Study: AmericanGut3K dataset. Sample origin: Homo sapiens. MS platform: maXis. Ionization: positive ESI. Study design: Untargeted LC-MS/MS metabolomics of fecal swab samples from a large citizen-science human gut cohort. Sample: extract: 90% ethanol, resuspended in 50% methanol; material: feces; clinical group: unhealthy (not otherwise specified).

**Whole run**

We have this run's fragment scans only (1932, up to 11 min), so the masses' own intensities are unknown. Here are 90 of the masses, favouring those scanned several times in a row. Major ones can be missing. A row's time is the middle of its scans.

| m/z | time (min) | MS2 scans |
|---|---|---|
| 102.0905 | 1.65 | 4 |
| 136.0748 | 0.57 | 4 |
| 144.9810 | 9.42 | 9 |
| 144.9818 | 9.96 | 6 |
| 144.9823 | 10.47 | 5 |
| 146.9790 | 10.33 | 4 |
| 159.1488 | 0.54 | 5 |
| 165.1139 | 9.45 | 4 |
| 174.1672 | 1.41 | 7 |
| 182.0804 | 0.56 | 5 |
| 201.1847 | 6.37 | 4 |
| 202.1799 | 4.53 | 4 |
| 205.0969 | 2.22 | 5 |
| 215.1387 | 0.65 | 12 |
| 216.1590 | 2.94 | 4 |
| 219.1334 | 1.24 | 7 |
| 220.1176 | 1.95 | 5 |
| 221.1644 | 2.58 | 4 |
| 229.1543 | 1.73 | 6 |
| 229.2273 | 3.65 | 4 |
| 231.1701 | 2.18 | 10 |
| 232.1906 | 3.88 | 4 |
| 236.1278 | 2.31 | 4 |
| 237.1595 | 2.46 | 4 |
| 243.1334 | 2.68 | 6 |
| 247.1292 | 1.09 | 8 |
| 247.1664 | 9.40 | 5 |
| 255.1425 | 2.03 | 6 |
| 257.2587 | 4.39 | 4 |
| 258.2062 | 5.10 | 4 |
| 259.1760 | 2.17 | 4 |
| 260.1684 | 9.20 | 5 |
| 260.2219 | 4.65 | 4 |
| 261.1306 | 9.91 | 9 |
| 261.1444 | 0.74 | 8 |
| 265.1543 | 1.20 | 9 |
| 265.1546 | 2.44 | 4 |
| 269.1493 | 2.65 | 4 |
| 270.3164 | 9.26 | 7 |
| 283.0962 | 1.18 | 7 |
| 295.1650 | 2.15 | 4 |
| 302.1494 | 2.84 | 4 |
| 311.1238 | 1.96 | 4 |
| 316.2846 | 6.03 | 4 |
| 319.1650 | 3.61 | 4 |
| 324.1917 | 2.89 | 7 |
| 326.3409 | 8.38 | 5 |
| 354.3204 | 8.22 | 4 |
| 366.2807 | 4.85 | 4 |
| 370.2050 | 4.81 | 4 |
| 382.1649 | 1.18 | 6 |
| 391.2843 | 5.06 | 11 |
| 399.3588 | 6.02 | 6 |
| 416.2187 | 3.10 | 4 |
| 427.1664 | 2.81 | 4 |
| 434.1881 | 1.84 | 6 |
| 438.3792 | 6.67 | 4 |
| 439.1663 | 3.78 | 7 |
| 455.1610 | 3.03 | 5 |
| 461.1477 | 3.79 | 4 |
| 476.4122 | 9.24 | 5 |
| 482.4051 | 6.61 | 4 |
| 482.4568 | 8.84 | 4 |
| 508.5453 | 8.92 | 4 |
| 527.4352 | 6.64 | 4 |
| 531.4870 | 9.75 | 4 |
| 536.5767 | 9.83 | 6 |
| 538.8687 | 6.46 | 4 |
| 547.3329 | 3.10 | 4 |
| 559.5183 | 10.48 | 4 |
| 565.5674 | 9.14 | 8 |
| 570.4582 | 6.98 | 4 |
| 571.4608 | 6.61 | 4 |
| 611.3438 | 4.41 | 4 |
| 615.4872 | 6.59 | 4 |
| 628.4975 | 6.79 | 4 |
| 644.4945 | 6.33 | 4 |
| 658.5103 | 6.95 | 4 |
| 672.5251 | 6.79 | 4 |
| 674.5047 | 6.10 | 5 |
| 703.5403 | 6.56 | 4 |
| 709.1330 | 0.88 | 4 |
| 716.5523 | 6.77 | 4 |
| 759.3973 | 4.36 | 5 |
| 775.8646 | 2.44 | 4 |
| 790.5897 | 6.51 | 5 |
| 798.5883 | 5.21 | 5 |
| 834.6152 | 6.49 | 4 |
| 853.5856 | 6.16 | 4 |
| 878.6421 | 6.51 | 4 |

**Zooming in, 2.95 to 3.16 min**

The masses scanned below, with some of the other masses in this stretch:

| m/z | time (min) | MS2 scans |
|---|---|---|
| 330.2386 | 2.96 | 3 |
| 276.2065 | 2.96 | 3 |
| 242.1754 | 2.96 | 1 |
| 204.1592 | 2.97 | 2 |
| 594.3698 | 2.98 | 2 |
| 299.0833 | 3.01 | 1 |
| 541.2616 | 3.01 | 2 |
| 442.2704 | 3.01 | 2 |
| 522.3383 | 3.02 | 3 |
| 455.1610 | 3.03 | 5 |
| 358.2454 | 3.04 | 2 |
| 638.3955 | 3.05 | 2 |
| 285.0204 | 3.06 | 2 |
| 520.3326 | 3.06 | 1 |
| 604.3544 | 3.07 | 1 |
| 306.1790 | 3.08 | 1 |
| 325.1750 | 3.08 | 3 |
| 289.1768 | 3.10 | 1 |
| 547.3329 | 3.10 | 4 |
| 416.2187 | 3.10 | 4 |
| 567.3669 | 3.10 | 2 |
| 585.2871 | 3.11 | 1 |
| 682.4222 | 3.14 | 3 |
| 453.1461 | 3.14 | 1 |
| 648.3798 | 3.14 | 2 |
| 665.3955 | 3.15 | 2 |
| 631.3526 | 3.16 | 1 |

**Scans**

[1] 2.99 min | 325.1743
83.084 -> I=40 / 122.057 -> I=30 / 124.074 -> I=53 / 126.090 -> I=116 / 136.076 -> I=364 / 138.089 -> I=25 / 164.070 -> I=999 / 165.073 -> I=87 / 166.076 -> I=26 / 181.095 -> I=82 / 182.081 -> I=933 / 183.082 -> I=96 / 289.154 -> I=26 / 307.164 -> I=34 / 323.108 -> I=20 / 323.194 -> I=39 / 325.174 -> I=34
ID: Ion formula probably C16H25N2O5+. This ion alone may not settle the call. Confidence 0.55.
Peak assignments:
- 126.090 = C7H12NO+
- 136.076 = C8H10NO+
- 164.070 = C9H10NO2+
- 182.081 = C9H12NO3+
- 325.174 = C16H25N2O5+ (precursor)

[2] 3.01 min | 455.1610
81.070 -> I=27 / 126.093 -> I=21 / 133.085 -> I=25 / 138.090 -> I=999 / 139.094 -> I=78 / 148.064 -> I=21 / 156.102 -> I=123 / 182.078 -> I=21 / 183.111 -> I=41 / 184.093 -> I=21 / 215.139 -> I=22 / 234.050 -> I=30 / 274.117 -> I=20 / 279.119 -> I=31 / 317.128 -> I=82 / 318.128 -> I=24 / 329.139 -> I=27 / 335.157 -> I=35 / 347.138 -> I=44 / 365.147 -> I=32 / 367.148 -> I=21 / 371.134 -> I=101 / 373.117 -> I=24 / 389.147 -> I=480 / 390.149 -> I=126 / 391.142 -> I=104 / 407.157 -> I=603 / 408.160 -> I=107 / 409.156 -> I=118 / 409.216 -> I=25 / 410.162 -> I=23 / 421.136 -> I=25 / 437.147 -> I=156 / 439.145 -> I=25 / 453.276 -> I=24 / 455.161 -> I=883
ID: Candidate ion formulas, none certain: C17H32N2O8PS+ 0.29; C22H28N2NaO5S+ 0.10. Mass differences fit CH2O2 to 409.156, CH4S to 407.157, CH2O2 + H2O to 391.142. Small ions: 156.102 C8H14NO2+.

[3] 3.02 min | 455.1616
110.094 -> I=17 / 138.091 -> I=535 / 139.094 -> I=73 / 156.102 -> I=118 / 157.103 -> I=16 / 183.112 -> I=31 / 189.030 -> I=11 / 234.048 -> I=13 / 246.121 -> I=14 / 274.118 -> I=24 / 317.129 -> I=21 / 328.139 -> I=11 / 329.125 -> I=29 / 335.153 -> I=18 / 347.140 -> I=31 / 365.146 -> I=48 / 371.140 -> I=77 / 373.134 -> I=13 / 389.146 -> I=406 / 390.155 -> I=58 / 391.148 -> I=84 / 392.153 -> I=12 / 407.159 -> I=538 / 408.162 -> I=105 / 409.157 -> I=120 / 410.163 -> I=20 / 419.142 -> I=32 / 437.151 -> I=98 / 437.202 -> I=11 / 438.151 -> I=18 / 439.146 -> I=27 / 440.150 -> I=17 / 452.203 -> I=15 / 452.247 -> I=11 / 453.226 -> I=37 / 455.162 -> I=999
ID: Candidate ion formulas, none certain: C24H27N2O5S+ 0.25. Mass differences fit H2O to 437.151, CH2O2 to 409.157, CH4S to 407.159.

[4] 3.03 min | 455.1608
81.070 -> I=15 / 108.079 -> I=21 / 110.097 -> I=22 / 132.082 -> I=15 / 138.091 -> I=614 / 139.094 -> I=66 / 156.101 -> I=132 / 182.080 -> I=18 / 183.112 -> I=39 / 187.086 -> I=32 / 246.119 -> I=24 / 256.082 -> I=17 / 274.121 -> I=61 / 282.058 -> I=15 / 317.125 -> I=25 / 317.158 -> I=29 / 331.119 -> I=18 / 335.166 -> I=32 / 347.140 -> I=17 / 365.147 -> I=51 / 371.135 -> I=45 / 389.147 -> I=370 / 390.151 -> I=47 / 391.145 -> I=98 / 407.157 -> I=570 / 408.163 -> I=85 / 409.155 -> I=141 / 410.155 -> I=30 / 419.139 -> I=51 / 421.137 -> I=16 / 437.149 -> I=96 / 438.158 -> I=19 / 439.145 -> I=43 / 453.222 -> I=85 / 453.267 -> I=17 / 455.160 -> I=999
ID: Candidate ion formulas, none certain: C17H32N2O8PS+ 0.19; C22H28N2NaO5S+ 0.17; C24H27N2O5S+ 0.13. Mass differences fit H2O to 437.149, CH2O2 to 409.155, CH4S to 407.157, CH2O2 + H2O to 391.145.

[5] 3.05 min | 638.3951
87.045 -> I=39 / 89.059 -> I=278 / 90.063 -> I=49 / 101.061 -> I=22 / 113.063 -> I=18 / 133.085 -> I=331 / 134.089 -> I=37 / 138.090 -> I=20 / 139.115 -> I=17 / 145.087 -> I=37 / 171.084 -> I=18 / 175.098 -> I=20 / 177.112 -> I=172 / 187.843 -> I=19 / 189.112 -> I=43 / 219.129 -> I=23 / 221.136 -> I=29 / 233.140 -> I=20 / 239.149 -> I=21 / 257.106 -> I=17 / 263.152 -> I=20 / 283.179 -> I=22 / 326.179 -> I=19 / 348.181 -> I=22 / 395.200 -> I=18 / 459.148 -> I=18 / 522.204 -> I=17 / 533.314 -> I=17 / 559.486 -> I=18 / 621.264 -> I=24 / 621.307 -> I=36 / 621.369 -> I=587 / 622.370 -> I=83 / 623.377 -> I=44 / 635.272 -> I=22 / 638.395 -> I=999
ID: Ion C27H60NO15+, likely [M+NH4]+ of C27H56O15; structure open. Confidence 0.75. Class: Glycerolipids.
Peak assignments:
- 89.059 = C4H9O2+
- 133.085 = C6H13O3+
- 177.112 = C8H17O4+
- 189.112 = C9H17O4+
- 621.369 = C27H57O15+ (loss of NH3)
- 638.395 = C27H60NO15+ (precursor)

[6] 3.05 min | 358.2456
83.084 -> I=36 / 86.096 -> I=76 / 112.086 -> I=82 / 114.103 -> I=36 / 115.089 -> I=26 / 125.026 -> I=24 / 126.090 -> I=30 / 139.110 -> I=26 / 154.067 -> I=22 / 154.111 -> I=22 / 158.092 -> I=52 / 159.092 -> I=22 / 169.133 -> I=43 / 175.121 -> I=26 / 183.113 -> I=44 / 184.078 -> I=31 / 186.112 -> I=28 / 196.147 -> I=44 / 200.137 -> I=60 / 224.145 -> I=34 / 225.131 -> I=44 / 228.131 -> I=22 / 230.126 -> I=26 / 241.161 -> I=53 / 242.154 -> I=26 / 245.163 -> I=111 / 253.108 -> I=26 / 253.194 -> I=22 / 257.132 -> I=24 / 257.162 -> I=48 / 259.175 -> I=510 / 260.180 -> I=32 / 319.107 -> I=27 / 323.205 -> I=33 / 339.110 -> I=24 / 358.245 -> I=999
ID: Small ions: 158.092 C6H12N3O2+, 112.086 C5H10N3+, 86.096 C5H12N+.

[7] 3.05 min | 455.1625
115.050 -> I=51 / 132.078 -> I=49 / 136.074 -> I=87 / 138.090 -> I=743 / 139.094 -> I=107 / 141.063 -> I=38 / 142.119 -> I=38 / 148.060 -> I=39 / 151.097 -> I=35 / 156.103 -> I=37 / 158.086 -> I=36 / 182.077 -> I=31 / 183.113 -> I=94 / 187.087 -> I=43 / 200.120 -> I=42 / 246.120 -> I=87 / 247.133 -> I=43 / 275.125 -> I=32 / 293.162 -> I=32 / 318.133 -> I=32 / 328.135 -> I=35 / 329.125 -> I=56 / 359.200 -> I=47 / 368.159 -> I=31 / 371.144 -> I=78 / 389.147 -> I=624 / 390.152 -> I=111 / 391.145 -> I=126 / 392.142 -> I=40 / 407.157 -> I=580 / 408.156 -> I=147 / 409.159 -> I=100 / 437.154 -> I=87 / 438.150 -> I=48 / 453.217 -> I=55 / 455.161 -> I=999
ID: Mass differences fit CH4S to 407.157, CH2O2 + H2O to 391.145. Small ions: 115.050 C4H7N2O2+.

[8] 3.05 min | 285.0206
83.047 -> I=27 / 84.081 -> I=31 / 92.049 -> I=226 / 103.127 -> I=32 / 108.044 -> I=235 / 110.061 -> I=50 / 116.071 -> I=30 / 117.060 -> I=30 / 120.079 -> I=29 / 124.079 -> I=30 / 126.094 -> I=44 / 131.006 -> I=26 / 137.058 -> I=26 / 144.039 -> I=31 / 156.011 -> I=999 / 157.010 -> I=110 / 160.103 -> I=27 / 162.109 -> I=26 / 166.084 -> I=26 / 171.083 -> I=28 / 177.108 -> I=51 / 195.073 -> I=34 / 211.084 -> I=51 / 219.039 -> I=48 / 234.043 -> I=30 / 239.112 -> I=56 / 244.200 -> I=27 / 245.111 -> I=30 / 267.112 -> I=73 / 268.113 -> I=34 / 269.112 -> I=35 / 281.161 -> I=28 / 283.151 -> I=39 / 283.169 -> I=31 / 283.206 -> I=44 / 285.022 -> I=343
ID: Tentatively Sulfachloropyridazine, Nc1ccc(S(=O)(=O)Nc2ccc(Cl)nn2)cc1 (C10H9ClN4O2S, [M+H]+). Confidence 0.53. Class: Benzene and substituted derivatives. A better scan would help confirm this.
Peak assignments:
- 92.049 = C6H6N+
- 108.044 = C6H6NO+
- 156.011 = C6H6NO2S+
- 285.022 = C10H10ClN4O2S+ (precursor)
Structure candidates for C10H9ClN4O2S [M+H]+, most likely first:
- Sulfachloropyridazine, Nc1ccc(S(=O)(=O)Nc2ccc(Cl)nn2)cc1: 0.53
- Sulfaclozine, Nc1ccc(S(=O)(=O)Nc2cncc(Cl)n2)cc1: 0.34
- something else: 0.13

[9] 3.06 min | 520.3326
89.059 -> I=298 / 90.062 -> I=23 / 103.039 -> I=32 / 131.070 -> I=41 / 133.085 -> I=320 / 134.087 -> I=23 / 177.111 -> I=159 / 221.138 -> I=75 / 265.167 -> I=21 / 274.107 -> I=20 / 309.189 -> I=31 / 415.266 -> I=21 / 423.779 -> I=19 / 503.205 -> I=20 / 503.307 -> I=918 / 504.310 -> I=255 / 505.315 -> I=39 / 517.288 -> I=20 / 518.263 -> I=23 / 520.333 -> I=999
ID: [M+NH4]+ of C22H46O12, probably undecaethylene glycol, OCCOCCOCCOCCOCCOCCOCCOCCOCCOCCOCCO. Confidence 0.85. Class: Organooxygen compounds.
Peak assignments:
- 89.059 = C4H9O2+ (*CCOCCO)
- 131.070 = C6H11O3+
- 133.085 = C6H13O3+ (*CCOCCOCCO)
- 177.111 = C8H17O4+ (*CCOCCOCCOCCO)
- 221.138 = C10H21O5+ (*CCOCCOCCOCCOCCO)
- 503.307 = C22H47O12+ (loss of NH3)
- 520.333 = C22H50NO12+ (precursor)
Structure candidates for C22H46O12 [M+NH4]+, most likely first:
- undecaethylene glycol, OCCOCCOCCOCCOCCOCCOCCOCCOCCOCCOCCO: 0.85
- something else: 0.15

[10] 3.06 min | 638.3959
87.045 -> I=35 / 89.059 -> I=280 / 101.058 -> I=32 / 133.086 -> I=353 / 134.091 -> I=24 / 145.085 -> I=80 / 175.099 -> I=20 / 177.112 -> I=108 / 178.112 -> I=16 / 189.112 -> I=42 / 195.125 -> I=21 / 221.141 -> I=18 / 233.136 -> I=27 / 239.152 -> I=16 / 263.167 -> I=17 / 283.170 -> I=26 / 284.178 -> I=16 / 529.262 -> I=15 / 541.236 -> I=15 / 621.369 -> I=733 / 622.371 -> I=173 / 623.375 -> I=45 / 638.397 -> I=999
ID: Ion C27H60NO15+, likely [M+NH4]+ of C27H56O15; structure open. Confidence 0.77. Class: Glycerolipids.
Peak assignments:
- 89.059 = C4H9O2+
- 133.086 = C6H13O3+
- 145.085 = C7H13O3+
- 177.112 = C8H17O4+
- 189.112 = C9H17O4+
- 621.369 = C27H57O15+ (loss of NH3)
- 638.397 = C27H60NO15+ (precursor)

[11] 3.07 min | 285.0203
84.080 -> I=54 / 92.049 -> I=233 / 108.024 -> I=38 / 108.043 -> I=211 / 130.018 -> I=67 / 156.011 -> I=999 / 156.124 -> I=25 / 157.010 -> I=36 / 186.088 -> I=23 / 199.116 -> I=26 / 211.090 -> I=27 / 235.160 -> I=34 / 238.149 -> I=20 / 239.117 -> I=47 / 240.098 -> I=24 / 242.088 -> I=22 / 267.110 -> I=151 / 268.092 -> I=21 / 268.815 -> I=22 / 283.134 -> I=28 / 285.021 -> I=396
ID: [M+H]+ of C10H9ClN4O2S, probably Sulfachloropyridazine, Nc1ccc(S(=O)(=O)Nc2ccc(Cl)nn2)cc1. Confidence 0.87. Class: Benzene and substituted derivatives.
Peak assignments:
- 92.049 = C6H6N+ (*c1ccc(N)cc1)
- 108.043 = C6H6NO+
- 156.011 = C6H6NO2S+ (*S(=O)(=O)c1ccc(N)cc1)
- 285.021 = C10H10ClN4O2S+ (precursor)
Structure candidates for C10H9ClN4O2S [M+H]+, most likely first:
- Sulfachloropyridazine, Nc1ccc(S(=O)(=O)Nc2ccc(Cl)nn2)cc1: 0.87
- Sulfaclozine, Nc1ccc(S(=O)(=O)Nc2cncc(Cl)n2)cc1: 0.04
- something else: 0.09

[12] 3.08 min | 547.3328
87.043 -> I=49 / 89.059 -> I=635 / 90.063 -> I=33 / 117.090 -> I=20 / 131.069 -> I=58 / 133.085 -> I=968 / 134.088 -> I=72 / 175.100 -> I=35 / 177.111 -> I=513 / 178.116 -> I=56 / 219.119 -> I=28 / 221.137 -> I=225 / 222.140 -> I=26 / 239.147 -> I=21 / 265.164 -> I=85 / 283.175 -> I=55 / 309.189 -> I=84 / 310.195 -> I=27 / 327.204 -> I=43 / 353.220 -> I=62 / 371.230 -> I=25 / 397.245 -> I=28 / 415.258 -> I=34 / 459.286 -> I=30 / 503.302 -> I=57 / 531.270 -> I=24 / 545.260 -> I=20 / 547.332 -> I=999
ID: Composition C24H51O13+; not identified further. Confidence 0.99. Class: Organooxygen compounds.
Peak assignments:
- 87.043 = C4H7O2+
- 89.059 = C4H9O2+
- 131.069 = C6H11O3+
- 133.085 = C6H13O3+
- 177.111 = C8H17O4+
- 221.137 = C10H21O5+
- 265.164 = C12H25O6+
- 283.175 = C12H27O7+
- 309.189 = C14H29O7+
- 503.302 = C22H47O12+ (loss of C2H4O)
- 547.332 = C24H51O13+ (precursor)

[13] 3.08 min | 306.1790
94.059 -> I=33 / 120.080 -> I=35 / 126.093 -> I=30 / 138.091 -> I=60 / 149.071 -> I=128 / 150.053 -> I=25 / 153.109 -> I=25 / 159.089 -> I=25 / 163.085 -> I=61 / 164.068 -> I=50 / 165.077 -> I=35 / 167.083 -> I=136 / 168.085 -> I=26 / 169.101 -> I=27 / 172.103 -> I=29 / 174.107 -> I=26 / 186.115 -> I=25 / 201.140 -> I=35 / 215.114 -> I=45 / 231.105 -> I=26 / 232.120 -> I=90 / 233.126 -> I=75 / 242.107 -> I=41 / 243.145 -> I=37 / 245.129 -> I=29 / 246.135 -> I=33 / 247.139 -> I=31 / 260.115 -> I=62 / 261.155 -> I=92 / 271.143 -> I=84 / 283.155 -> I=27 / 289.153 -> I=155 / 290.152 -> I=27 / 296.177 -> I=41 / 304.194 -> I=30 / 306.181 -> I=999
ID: Ion formula probably C16H24N3O3+. A better scan would help confirm this.

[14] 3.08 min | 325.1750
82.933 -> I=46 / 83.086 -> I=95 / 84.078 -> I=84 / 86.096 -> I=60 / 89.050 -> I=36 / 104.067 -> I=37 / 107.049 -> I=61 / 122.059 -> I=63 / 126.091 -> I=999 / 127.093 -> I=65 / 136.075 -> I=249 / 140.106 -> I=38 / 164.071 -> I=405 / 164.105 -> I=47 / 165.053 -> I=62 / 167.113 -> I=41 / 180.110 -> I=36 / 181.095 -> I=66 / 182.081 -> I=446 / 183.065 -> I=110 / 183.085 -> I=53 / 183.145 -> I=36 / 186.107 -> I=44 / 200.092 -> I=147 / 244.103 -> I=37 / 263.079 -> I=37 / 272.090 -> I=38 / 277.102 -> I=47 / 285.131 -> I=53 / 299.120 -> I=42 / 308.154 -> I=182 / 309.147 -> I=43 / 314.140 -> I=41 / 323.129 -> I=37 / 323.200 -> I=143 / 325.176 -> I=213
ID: Ion formula probably C16H25N2O5+. Confidence 0.58.
Peak assignments:
- 83.086 = C6H11+
- 86.096 = C5H12N+
- 107.049 = C7H7O+
- 122.059 = C7H8NO+
- 126.091 = C7H12NO+
- 136.075 = C8H10NO+
- 164.071 = C9H10NO2+
- 165.053 = C9H9O3+
- 182.081 = C9H12NO3+
- 183.065 = C9H11O4+
- 200.092 = C9H14NO4+
- 325.176 = C16H25N2O5+ (precursor)

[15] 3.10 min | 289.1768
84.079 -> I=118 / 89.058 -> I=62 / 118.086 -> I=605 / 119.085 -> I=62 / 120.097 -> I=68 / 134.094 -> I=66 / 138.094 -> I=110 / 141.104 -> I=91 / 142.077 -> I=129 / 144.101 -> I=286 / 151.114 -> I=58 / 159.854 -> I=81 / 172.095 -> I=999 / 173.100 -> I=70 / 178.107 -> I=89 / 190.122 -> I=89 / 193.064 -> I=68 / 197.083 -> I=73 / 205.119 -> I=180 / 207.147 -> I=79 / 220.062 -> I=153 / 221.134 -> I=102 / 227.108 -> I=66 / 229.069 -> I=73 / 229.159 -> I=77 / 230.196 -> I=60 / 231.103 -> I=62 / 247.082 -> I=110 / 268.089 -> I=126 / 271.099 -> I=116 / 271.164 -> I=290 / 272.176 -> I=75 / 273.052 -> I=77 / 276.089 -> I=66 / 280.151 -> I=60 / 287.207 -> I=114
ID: Candidate ion formulas, none certain: C13H25N2O5+ 0.64. If right, neutral C13H24N2O5, [M+H]+. Under C13H25N2O5+: fragments: 271.164 C13H23N2O4+, 205.119 C8H17N2O4+, 190.122 C12H16NO+, 178.107 C7H16NO4+, 172.095 C8H14NO3+, 144.101 C7H14NO2+, 119.085 C9H11+, 118.086 C5H12NO2+.

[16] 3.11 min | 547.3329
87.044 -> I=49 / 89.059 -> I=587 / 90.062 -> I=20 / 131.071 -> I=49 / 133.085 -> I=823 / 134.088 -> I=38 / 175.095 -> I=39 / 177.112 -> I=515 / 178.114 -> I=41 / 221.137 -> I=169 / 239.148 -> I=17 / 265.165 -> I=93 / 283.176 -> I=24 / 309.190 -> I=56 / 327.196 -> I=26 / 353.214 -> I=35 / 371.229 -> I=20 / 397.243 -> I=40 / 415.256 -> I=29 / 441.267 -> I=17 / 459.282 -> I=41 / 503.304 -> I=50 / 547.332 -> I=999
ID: Composition C24H51O13+; not identified further. Confidence 0.99. Class: Organooxygen compounds.
Peak assignments:
- 87.044 = C4H7O2+
- 89.059 = C4H9O2+
- 131.071 = C6H11O3+
- 133.085 = C6H13O3+
- 177.112 = C8H17O4+
- 221.137 = C10H21O5+
- 265.165 = C12H25O6+
- 309.190 = C14H29O7+
- 353.214 = C16H33O8+
- 397.243 = C18H37O9+
- 503.304 = C22H47O12+ (loss of C2H4O)
- 547.332 = C24H51O13+ (precursor)

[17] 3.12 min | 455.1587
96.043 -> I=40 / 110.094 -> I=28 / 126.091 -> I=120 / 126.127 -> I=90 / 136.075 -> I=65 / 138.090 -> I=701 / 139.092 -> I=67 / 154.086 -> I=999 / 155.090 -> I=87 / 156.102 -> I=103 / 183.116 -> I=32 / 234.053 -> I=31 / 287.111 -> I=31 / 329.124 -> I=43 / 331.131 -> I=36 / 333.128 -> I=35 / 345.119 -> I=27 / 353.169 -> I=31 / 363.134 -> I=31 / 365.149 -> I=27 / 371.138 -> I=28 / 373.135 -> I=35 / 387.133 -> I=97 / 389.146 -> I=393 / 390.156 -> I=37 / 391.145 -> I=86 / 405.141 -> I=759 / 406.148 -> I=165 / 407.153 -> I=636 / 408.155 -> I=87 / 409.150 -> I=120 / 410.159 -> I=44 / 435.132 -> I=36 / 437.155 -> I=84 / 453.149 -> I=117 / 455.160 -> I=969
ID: Mass differences fit CH4S to 407.153. Small ions: 156.102 C8H14NO2+, 154.086 C8H12NO2+, 126.127 C8H16N+, 126.091 C7H12NO+.

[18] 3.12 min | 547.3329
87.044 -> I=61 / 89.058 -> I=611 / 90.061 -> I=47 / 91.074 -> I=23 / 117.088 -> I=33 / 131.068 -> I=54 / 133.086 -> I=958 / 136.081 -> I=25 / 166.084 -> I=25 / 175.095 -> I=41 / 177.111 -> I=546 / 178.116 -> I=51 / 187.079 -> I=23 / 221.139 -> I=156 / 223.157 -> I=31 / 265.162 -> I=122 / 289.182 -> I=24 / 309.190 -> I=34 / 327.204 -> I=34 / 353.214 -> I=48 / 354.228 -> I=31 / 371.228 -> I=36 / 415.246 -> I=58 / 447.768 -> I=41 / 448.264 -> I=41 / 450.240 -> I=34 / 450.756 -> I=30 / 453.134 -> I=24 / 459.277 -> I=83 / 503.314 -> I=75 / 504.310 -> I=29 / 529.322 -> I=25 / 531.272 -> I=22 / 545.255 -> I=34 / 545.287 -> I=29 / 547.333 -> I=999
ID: Tentatively dodecaethylene glycol, OCCOCCOCCOCCOCCOCCOCCOCCOCCOCCOCCOCCO (C24H50O13, [M+H]+). Confidence 0.70. Class: Organooxygen compounds.
Peak assignments:
- 87.044 = C4H7O2+
- 133.086 = C6H13O3+
- 175.095 = C8H15O4+
- 177.111 = C8H17O4+
- 265.162 = C12H25O6+
- 353.214 = C16H33O8+
- 459.277 = C20H43O11+ (loss of C4H8O2)
- 547.333 = C24H51O13+ (precursor)
Structure candidates for C24H50O13 [M+H]+, most likely first:
- dodecaethylene glycol, OCCOCCOCCOCCOCCOCCOCCOCCOCCOCCOCCOCCO: 0.70
- something else: 0.30

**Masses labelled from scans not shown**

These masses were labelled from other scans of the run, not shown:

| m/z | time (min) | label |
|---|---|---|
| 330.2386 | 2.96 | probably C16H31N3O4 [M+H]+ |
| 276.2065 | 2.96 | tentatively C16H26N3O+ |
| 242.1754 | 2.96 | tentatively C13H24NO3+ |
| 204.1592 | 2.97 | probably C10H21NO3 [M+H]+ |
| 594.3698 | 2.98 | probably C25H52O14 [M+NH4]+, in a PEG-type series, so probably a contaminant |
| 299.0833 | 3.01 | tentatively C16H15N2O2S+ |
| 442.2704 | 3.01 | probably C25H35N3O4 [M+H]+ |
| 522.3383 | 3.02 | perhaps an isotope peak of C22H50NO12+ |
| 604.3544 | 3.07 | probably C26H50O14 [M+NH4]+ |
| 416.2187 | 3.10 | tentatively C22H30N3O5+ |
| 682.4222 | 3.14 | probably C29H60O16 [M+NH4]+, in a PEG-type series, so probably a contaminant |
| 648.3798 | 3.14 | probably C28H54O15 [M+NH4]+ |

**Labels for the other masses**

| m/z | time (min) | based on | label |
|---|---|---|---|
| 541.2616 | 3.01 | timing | probably [M+K]+ of the molecule that gives 520.3326 (likely undecaethylene glycol), usually a lab contaminant |
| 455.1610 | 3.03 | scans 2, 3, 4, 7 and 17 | not assigned |
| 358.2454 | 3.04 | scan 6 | not assigned |
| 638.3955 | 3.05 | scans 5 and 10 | probably C27H56O15 [M+NH4]+, in a PEG-type series, so probably a contaminant |
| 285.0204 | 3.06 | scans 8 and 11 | likely Sulfachloropyridazine, C10H9ClN4O2S [M+H]+, often an added standard |
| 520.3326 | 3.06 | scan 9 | likely undecaethylene glycol, C22H46O12 [M+NH4]+, usually a lab contaminant |
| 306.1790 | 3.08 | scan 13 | tentatively C16H24N3O3+ |
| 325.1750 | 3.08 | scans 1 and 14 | tentatively C16H25N2O5+ |
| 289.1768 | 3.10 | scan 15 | not assigned |
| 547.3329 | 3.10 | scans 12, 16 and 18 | tentatively dodecaethylene glycol, C24H50O13 [M+H]+, usually a lab contaminant |
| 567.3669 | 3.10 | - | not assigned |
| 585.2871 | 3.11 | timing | probably [M+K]+ of the molecule that gives 547.3329 (tentatively dodecaethylene glycol), usually a lab contaminant |
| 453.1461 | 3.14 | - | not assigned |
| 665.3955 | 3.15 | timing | probably [M+H]+ of the molecule that gives 682.4222 (C29H60O16), in a PEG-type series, so probably a contaminant |
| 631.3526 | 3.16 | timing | probably [M+H]+ of the molecule that gives 648.3798 (C28H54O15) |

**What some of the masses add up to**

- At 3.06 min, 2 masses probably come from one molecule, likely undecaethylene glycol (C22H46O12), usually a lab contaminant: 520.3326 [M+NH4]+ and 541.2616 [M+K]+.
- At 3.10 min, 2 masses probably come from one molecule, tentatively dodecaethylene glycol (C24H50O13), usually a lab contaminant: 547.3329 [M+H]+ and 585.2871 [M+K]+.
- At 3.14 min, 2 masses probably come from one molecule, C29H60O16, in a PEG-type series, so probably a contaminant: 682.4222 [M+NH4]+ and 665.3955 [M+H]+.
- At 3.14 min, 2 masses probably come from one molecule, C28H54O15: 648.3798 [M+NH4]+ and 631.3526 [M+H]+.